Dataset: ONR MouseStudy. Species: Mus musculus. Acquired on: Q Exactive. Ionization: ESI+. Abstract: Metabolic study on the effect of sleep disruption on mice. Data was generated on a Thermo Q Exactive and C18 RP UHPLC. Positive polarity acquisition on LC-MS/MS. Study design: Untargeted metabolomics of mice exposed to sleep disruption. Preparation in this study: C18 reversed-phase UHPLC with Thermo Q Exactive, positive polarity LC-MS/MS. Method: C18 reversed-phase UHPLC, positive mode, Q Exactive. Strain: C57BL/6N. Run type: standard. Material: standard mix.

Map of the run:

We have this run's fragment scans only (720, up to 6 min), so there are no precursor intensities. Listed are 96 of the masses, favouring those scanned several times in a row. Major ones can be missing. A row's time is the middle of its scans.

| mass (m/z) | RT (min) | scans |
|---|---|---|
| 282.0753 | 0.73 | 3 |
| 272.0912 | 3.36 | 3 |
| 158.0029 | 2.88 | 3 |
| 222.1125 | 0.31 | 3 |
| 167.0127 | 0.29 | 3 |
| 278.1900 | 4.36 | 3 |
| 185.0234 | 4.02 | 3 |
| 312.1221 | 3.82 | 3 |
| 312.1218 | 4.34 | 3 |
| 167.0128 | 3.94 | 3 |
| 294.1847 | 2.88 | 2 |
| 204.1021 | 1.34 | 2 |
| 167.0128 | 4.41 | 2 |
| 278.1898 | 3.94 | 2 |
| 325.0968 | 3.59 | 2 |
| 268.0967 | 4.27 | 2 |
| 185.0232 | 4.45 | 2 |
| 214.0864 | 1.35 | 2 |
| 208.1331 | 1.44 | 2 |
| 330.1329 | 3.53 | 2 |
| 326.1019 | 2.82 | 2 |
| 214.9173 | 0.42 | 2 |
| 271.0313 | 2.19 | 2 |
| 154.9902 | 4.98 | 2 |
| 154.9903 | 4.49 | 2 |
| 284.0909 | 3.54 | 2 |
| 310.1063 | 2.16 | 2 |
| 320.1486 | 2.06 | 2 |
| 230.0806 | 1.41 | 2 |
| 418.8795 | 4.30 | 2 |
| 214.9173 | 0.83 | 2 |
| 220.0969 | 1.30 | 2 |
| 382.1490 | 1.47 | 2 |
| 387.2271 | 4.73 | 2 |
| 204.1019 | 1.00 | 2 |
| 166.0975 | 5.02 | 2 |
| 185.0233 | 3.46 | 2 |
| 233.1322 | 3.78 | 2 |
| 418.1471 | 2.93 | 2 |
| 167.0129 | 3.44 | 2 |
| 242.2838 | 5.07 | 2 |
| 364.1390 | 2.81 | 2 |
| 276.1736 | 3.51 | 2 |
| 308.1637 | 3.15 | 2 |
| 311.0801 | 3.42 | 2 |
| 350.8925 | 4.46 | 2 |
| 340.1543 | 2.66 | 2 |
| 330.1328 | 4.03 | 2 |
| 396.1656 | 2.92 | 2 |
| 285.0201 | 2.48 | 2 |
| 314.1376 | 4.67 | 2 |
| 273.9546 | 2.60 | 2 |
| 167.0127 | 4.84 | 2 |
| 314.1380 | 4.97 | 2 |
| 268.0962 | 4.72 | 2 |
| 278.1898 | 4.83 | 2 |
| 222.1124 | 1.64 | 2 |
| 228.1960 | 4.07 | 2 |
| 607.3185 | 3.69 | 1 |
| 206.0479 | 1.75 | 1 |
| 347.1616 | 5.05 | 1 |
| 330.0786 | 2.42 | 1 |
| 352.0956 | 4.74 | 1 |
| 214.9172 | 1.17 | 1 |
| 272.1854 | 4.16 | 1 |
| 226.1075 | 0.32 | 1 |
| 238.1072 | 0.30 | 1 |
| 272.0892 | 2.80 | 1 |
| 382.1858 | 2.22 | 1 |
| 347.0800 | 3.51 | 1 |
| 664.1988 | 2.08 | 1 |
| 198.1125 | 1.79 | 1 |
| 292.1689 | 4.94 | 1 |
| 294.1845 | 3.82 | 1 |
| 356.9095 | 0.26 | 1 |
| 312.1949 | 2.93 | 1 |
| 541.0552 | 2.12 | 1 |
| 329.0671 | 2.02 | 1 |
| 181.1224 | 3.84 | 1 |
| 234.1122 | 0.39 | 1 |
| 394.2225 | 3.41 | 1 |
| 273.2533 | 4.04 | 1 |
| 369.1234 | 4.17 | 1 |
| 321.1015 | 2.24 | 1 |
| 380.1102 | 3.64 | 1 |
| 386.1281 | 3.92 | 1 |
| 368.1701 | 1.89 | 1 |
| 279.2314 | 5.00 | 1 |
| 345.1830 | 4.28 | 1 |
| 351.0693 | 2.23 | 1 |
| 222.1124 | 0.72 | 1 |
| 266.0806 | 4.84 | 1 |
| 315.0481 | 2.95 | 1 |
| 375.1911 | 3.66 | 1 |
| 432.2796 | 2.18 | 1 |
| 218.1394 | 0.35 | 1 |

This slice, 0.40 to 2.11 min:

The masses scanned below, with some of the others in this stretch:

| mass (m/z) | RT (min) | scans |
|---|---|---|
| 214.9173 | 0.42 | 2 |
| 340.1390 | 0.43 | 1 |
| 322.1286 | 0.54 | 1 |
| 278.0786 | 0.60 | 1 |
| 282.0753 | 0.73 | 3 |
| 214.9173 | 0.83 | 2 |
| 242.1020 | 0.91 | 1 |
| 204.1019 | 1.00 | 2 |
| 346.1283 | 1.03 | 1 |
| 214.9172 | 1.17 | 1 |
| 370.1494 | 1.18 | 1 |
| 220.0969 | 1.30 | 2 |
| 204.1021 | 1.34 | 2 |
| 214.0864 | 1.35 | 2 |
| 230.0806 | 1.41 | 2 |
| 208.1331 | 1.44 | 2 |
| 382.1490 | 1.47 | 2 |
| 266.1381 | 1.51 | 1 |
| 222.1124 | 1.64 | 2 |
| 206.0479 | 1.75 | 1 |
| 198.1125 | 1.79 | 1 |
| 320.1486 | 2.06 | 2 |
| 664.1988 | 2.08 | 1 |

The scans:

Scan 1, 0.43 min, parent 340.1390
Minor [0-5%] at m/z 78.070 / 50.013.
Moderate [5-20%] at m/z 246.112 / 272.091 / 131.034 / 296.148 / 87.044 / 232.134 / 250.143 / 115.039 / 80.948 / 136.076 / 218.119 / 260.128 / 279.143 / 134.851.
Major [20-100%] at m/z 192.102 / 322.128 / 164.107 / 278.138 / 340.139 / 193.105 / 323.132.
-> Tentative composition C16H22NO7+.
Peaks:
87.044 = C4H7O2+
115.039 = C5H7O3+
131.034 = C5H7O4+
136.076 = C8H10NO+
164.107 = C10H14NO+ (C6H8O6 lost)
192.102 = C11H14NO2+ (C5H8O5 lost)
232.134 = C14H18NO2+ (C2H4O5 lost)
246.112 = C14H16NO3+ (C2H6O4 lost)
250.143 = C14H20NO3+ (C2H2O4 lost)
260.128 = C15H18NO3+ (CH4O4 lost)
272.091 = C15H14NO4+
278.138 = C15H20NO4+ (CH2O3 lost)
296.148 = C15H22NO5+ (CO2 lost)
322.128 = C16H20NO6+ (H2O lost)
340.139 = C16H22NO7+ precursor

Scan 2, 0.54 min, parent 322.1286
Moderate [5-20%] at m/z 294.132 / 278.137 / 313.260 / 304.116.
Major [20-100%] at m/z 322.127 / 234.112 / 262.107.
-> C16H20NO6+; most likely C16H19NO6 as [M+H]+. No structure assigned.
Peaks:
234.112 = C13H16NO3+ (C3H4O3 lost)
262.107 = C14H16NO4+ (C2H4O2 lost)
278.137 = C15H20NO4+ (CO2 lost)
294.132 = C15H20NO5+ (CO lost)
304.116 = C16H18NO5+ (H2O lost)
322.127 = C16H20NO6+ precursor

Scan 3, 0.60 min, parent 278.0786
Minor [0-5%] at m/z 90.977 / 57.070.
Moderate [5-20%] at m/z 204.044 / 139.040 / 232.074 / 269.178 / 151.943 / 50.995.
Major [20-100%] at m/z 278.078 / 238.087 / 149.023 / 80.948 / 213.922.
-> C15H13NNaO3+; most likely C15H13NO3 as [M+Na]+. No structure assigned.
Peaks:
139.040 = C7H7O3+ (C8H6NNa lost)
149.023 = C8H5O3+ (C7H8NNa lost)
232.074 = C14H11NNaO+ (CH2O2 lost)
238.087 = C15H12NO2+ (HNaO lost)
278.078 = C15H13NNaO3+ precursor

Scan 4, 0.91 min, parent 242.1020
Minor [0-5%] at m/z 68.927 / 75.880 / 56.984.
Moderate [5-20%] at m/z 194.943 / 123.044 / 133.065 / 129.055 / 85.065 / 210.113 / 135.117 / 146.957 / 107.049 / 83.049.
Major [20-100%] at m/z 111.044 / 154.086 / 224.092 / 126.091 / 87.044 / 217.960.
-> C11H16NO5+; most likely C11H15NO5 as [M+H]+. No structure assigned.
Peaks:
83.049 = C5H7O+ (C6H9NO4 lost)
85.065 = C5H9O+ (C6H7NO4 lost)
87.044 = C4H7O2+ (C7H9NO3 lost)
107.049 = C7H7O+ (C4H9NO4 lost)
111.044 = C6H7O2+ (C5H9NO3 lost)
123.044 = C7H7O2+ (C4H9NO3 lost)
126.091 = C7H12NO+ (C4H4O4 lost)
129.055 = C6H9O3+ (C5H7NO2 lost)
133.065 = C9H9O+ (C2H7NO4 lost)
135.117 = C10H15+ (CHNO5 lost)
154.086 = C8H12NO2+ (C3H4O3 lost)
224.092 = C11H14NO4+ (H2O lost)

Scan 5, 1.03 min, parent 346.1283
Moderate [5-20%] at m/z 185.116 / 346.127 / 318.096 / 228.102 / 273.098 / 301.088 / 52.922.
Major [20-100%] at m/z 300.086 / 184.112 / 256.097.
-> C18H20NO6+; most likely C18H19NO6 as [M+H]+. No structure assigned.
Peaks:
184.112 = C13H14N+ (C5H6O6 lost)
228.102 = C14H14NO2+ (C4H6O4 lost)
256.097 = C15H14NO3+ (C3H6O3 lost)
300.086 = C16H14NO5+ (C2H6O lost)
318.096 = C16H16NO6+ (C2H4 lost)
346.127 = C18H20NO6+ precursor

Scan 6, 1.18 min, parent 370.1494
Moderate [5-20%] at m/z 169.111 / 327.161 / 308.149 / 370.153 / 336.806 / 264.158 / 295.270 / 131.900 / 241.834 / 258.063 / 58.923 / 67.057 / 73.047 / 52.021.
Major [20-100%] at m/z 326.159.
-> Formula candidates: C17H24NO8+ 0.34. Precursor loses CO2 to 326.159.

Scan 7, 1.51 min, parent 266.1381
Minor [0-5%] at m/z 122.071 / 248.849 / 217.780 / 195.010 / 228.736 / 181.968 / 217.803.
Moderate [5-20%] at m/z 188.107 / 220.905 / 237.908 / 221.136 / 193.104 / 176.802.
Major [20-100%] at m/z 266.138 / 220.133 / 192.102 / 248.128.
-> Formula candidates: C14H20NO4+ 0.92. The first would be C14H19NO4 as [M+H]+. If C14H20NO4+: fragment formulas: 248.128 C14H18NO3+, 220.133 C13H18NO2+, 192.102 C11H14NO2+, 188.107 C12H14NO+. Precursor loses H2O to 248.128, CH2O2 to 220.133.

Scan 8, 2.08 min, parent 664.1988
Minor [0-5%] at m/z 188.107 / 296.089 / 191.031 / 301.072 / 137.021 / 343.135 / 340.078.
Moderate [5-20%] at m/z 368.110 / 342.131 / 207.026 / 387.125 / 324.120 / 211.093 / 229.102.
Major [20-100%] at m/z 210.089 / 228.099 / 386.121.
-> Formula candidates: C32H35NNaO13+ 0.11.

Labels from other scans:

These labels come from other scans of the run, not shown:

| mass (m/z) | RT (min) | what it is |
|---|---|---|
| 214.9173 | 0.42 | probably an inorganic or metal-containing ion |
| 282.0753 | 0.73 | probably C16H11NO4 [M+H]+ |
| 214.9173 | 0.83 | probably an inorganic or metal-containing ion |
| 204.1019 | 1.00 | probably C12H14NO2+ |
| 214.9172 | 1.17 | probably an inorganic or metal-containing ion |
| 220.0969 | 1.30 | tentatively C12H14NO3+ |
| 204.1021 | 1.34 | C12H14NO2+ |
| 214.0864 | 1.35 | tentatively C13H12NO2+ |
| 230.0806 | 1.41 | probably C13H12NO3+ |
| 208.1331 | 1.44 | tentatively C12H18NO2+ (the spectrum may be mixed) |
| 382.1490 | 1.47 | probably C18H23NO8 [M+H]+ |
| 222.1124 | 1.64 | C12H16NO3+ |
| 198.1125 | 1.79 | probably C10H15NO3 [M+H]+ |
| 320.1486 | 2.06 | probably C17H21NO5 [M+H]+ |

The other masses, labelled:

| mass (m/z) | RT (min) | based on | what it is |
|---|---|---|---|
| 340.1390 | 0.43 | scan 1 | tentatively C16H22NO7+ |
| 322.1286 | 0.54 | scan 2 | probably C16H19NO6 [M+H]+ |
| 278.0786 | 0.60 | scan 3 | probably C15H13NO3 [M+Na]+ |
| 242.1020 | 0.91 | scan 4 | probably C11H15NO5 [M+H]+ |
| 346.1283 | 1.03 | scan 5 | probably C18H19NO6 [M+H]+ |
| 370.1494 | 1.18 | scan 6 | no label |
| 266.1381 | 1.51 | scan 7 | no label |
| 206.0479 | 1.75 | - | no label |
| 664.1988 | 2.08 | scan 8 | no label |